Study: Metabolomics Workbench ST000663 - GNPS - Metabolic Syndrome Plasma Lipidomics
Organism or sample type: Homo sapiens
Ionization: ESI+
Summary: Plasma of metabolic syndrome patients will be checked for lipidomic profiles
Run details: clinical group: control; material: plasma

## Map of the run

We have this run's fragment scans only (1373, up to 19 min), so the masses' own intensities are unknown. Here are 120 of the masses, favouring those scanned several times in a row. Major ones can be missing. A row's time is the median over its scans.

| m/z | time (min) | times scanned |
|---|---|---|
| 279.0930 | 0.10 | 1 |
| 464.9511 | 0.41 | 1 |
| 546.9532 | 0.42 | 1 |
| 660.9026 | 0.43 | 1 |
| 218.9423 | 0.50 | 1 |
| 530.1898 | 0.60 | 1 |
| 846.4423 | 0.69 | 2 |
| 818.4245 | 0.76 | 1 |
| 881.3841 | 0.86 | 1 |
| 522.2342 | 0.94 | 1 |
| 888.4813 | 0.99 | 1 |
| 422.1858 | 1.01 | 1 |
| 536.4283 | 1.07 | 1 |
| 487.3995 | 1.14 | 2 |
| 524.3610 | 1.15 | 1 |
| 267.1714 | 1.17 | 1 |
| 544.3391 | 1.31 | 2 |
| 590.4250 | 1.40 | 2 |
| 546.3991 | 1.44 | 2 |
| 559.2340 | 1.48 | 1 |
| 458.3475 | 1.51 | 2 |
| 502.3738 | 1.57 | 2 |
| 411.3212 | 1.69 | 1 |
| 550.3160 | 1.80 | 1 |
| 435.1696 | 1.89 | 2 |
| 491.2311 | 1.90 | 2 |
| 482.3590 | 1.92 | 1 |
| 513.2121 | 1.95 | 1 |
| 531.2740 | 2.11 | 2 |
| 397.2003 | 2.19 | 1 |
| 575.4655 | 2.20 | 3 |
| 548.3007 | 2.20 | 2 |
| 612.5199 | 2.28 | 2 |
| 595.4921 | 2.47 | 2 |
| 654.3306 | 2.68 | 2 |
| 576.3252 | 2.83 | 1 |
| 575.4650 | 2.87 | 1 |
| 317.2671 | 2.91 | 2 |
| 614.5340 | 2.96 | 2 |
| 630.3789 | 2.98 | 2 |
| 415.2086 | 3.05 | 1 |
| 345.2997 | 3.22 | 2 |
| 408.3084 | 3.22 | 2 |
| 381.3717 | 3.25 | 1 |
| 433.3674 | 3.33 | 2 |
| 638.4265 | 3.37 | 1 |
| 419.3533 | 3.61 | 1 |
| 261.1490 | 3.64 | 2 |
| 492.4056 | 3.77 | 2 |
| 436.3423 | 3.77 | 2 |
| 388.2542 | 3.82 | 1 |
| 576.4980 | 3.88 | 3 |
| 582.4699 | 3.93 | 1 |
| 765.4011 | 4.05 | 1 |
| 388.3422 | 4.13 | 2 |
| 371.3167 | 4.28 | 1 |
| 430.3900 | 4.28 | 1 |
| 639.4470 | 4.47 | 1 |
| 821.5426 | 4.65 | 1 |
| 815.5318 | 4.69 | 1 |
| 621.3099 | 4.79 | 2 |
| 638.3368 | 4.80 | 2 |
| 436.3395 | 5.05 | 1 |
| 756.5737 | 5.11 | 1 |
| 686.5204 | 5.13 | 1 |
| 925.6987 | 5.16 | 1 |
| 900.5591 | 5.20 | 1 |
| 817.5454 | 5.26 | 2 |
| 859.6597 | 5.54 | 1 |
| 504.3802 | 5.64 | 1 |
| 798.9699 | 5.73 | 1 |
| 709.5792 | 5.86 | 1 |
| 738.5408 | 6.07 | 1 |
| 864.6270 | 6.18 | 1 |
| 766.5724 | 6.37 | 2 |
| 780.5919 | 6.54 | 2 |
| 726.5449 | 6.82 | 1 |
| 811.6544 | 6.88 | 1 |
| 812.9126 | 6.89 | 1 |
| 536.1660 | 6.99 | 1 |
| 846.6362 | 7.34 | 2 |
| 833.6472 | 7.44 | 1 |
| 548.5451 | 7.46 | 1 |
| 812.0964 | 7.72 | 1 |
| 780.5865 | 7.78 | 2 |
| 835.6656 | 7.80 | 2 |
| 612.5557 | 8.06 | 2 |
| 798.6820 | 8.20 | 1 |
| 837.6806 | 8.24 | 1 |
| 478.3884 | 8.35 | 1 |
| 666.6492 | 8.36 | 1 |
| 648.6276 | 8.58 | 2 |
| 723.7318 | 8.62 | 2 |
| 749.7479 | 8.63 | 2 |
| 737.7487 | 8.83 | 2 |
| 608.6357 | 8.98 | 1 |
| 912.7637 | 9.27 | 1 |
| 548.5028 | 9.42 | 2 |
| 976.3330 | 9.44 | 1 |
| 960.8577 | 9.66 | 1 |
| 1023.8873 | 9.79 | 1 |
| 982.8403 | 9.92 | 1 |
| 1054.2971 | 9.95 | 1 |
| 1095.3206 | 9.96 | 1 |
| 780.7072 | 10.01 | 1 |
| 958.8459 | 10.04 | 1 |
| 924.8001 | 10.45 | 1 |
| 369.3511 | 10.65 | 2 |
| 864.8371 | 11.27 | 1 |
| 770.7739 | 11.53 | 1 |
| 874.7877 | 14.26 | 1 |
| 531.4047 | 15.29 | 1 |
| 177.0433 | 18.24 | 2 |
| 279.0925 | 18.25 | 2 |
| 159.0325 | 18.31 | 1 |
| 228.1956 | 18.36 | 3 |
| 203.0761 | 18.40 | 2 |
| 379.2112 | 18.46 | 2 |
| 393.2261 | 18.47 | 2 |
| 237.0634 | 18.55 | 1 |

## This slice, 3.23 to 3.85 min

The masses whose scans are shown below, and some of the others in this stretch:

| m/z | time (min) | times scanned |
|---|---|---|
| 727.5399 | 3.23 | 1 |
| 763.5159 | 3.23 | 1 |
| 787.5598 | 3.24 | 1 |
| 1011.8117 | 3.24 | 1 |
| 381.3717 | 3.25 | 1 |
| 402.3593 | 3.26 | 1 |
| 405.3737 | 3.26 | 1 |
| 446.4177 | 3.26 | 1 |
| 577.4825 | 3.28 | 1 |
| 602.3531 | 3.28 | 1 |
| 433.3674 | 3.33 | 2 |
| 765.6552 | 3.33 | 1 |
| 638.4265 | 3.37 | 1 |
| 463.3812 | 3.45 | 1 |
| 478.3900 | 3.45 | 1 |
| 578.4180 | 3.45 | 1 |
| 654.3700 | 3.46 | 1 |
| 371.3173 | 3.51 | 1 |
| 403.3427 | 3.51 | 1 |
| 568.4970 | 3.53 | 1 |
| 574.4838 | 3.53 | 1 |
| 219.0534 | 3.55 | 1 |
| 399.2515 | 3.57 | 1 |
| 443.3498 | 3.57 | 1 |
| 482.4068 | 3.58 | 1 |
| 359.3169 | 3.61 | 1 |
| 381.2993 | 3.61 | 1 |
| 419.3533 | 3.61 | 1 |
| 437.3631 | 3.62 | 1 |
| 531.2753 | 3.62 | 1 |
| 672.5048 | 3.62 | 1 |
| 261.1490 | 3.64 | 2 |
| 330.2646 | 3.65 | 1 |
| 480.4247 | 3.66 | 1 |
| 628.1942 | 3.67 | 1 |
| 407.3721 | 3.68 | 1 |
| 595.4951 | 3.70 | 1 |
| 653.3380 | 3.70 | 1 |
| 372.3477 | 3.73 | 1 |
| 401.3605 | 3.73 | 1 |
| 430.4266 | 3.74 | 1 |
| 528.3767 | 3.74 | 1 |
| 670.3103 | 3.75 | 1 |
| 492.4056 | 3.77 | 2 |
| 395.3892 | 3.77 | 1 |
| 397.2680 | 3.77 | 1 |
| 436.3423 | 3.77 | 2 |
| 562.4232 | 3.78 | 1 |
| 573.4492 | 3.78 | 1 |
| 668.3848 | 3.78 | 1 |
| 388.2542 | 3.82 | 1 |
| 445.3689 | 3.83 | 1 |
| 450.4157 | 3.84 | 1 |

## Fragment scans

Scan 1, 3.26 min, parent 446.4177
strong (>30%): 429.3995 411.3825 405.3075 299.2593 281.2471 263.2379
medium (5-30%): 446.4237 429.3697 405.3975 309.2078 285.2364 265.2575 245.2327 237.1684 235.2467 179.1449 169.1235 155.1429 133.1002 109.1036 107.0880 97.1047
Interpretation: Neutral losses: H2O + NH3 to 411.3825. Low-mass fragments fit 169.1235 C10H17O2+.

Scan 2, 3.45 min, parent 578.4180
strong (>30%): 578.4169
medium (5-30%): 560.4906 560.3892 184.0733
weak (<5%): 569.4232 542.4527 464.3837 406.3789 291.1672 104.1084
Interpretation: lysophosphatidylcholine; LPC 22:1; C30H60NO7P; [M+H]+. The chain is known only by its carbons and double bonds.
Peak formulas, by exact mass: 184.0733 = C5H15NO4P+ | 464.3837 = C29H52O4+• | 578.4169 = C30H61NO7P+ precursor

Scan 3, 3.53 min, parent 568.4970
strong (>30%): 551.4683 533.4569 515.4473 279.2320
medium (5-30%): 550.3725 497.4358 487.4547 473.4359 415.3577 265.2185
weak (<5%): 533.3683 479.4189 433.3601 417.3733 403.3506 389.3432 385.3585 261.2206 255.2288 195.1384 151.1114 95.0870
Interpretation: Tentative composition C34H66NO5+.
Peak formulas, by exact mass: 279.2320 = C18H31O2+ | 473.4359 = C32H57O2+ | 487.4547 = C33H59O2+ | 497.4358 = C34H57O2+ | 515.4473 = C34H59O3+ (loss of 2 H2O + NH3) | 533.4569 = C34H61O4+ (loss of H2O + NH3) | 551.4683 = C34H63O5+ (loss of NH3)

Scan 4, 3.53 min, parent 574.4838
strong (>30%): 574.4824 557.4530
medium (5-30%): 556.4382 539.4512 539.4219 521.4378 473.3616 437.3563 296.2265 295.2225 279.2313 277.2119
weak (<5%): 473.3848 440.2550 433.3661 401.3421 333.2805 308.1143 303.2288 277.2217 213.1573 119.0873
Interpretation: The ion is C36H64NO4+. This scan alone may not settle the call.

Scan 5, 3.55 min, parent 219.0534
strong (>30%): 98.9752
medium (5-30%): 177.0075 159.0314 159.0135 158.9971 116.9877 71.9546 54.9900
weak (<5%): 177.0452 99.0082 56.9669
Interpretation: Likely metal adduct ion.

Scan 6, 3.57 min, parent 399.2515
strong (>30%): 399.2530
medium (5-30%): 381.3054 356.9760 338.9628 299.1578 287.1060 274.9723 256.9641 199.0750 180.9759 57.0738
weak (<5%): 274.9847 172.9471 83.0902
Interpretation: Tentative composition C18H40O7P+. This scan alone may not settle the call.

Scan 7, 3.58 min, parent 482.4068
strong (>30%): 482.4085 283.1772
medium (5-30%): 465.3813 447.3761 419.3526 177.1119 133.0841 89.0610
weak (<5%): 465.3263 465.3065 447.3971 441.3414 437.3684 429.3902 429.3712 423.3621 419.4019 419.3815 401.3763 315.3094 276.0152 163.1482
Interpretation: Ion C25H56NO7+, likely [M+NH4]+ of C25H52O7; structure open. This scan alone may not settle the call.
Peak formulas, by exact mass: 283.1772 = C12H27O7+ | 465.3813 = C25H53O7+ (loss of NH3) | 482.4085 = C25H56NO7+ precursor
Chance of each structure for C25H52O7 [M+NH4]+: CCCCCCCCCCCCCOCCOCCOCCOCCOCCOCCO, p=0.21 | CCCCCCCCCCCC(C)OCCOCCOCCOCCOCCOCCO (in silico), p=0.07 | other, p=0.72

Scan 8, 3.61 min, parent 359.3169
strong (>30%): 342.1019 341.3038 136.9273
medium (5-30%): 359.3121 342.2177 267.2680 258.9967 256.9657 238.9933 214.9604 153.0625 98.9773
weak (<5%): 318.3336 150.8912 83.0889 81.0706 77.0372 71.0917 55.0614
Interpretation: The ion is C21H43O4+. This scan alone may not settle the call.

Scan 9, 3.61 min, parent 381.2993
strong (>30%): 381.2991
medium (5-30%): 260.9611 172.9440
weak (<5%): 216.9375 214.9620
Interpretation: Tentative composition C21H42NaO4+. Another ion of the same compound would help confirm this.

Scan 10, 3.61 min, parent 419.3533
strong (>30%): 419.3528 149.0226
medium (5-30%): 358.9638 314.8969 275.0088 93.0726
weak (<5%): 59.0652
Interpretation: Tentative composition C27H47O3+. This scan alone may not settle the call.

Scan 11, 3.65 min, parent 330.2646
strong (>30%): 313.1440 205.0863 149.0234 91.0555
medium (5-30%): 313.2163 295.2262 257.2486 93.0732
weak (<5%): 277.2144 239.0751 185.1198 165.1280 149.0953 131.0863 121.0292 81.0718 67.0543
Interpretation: The ion is C18H36NO4+.

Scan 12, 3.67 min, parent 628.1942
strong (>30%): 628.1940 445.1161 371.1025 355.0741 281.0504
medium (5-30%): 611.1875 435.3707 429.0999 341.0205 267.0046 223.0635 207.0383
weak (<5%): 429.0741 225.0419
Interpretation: Likely siloxane background ion.

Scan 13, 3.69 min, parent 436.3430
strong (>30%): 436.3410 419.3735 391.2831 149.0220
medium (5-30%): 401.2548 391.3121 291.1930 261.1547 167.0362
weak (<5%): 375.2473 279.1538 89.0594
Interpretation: Tentative composition C26H46NO4+. This scan alone may not settle the call.

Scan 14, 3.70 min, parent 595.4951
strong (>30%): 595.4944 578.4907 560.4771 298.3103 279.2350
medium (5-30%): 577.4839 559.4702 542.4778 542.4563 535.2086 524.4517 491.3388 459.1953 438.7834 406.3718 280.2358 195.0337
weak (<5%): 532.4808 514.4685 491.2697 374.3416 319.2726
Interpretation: Tentative composition C36H67O6+. This spectrum alone may not be enough to confirm it.
Peak formulas, by exact mass: 559.4702 = C36H63O4+ (loss of 2 H2O) | 560.4771 = C36H64O4+• | 577.4839 = C36H65O5+ (loss of H2O) | 578.4907 = C36H66O5+• | 595.4944 = C36H67O6+ precursor

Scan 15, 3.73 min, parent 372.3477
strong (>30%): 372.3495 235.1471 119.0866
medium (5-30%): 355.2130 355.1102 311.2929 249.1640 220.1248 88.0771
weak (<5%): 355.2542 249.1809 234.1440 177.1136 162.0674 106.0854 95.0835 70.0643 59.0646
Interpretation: Low-mass fragments fit 119.0866 C9H11+, 70.0643 C4H8N+.

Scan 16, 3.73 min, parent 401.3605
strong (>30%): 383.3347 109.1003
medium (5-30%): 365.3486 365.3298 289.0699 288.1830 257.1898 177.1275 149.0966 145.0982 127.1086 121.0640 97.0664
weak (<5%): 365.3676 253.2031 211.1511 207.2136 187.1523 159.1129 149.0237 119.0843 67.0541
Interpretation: Tentative composition C24H49O4+. This scan alone may not settle the call.

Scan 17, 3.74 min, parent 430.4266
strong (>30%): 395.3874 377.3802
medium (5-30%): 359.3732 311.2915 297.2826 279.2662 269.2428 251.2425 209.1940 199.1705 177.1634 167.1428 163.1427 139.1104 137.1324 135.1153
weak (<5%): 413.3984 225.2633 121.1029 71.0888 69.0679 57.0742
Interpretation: Tentative composition C26H56NO3+. This scan alone may not settle the call.
Peak formulas, by exact mass: 137.1324 = C10H17+ | 167.1428 = C11H19O+ | 177.1634 = C13H21+ | 199.1705 = C12H23O2+ | 377.3802 = C26H49O+ (loss of 2 H2O + NH3) | 395.3874 = C26H51O2+ (loss of H2O + NH3)

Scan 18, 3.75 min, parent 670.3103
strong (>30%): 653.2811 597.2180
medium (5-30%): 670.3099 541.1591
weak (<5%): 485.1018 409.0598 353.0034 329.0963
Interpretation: Ranked ion formulas (unconfirmed): C32H48NO14+, score 0.21.

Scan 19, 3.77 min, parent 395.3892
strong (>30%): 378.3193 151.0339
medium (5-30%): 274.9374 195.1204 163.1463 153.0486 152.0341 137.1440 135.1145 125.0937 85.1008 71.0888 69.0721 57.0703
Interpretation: Low-mass fragments fit 85.1008 C6H13+, 57.0703 C4H9+.

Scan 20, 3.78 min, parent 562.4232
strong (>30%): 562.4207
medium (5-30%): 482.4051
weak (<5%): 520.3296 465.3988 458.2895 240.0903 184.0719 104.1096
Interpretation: Tentative composition C30H61NO6P+.

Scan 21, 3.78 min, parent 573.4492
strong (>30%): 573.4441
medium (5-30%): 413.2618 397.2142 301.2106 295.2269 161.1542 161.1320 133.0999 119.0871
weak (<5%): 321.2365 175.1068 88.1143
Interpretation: Low-mass fragments fit 161.1542 C9H21O2+, 161.1320 C12H17+.

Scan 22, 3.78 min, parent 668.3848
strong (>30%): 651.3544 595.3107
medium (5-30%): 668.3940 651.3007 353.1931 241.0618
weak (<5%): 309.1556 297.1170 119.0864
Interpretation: No annotation.

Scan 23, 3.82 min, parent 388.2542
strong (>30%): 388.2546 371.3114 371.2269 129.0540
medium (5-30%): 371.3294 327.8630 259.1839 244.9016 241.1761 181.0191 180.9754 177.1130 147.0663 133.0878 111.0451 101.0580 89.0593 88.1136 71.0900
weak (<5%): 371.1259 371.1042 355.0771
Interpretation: [M+NH4]+ of C16H34O9; probably Octaethylene glycol, OCCOCCOCCOCCOCCOCCOCCOCCO or a near isomer.
Peak formulas, by exact mass: 89.0593 = C4H9O2+ | 111.0451 = C6H7O2+ | 129.0540 = C6H9O3+ | 147.0663 = C6H11O4+ | 177.1130 = C8H17O4+ | 371.2269 = C16H35O9+ (loss of NH3) | 388.2546 = C16H38NO9+ precursor
Chance of each structure for C16H34O9 [M+NH4]+: Octaethylene glycol, OCCOCCOCCOCCOCCOCCOCCOCCO, p=0.36 | other, p=0.64

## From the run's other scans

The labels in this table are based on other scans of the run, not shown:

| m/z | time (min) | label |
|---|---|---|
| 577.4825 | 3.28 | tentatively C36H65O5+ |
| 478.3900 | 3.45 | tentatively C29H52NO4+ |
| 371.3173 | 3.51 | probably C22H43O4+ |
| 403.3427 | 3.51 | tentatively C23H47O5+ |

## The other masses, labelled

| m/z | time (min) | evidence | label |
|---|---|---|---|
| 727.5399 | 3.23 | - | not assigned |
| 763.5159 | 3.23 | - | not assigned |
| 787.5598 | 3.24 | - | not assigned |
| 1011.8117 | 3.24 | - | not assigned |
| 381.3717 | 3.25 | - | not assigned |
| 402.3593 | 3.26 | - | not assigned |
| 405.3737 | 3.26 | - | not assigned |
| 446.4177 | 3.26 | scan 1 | not assigned |
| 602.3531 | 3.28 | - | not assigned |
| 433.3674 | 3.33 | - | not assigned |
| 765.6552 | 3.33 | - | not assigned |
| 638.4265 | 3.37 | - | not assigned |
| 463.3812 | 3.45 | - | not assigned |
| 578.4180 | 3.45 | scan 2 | LPC 22:1, C30H60NO7P [M+H]+ |
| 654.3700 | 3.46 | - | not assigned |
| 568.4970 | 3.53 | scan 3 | tentatively C34H66NO5+ |
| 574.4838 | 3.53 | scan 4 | probably C36H64NO4+ |
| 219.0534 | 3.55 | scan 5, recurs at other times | probably a metal adduct ion (perhaps background, or a peak's tail) |
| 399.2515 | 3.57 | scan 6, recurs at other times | tentatively C18H40O7P+ (perhaps background, or a peak's tail) |
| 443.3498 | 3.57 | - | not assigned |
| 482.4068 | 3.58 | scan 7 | probably C25H52O7 [M+NH4]+ |
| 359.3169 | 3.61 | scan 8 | probably C21H43O4+ |
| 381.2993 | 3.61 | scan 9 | tentatively C21H42NaO4+ |
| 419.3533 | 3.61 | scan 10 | tentatively C27H47O3+ |
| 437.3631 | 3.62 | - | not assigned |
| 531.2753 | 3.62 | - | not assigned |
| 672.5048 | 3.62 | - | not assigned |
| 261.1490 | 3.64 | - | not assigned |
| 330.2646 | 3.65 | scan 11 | probably C18H36NO4+ |
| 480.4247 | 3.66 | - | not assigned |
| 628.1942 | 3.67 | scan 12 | probably a siloxane background ion |
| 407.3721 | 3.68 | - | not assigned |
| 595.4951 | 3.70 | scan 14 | tentatively C36H67O6+ |
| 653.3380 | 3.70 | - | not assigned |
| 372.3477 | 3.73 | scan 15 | not assigned |
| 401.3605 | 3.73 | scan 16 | tentatively C24H49O4+ |
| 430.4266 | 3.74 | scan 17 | tentatively C26H56NO3+ |
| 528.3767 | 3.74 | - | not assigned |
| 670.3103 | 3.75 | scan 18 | not assigned |
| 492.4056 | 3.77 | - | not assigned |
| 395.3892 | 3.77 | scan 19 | not assigned |
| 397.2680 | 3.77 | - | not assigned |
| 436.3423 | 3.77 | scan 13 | tentatively C26H46NO4+ |
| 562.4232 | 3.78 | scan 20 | tentatively C30H61NO6P+ |
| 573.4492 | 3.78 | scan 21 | not assigned |
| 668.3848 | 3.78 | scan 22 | not assigned |
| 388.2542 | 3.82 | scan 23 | likely Octaethylene glycol or an isomer, C16H34O9 [M+NH4]+, usually a lab contaminant |
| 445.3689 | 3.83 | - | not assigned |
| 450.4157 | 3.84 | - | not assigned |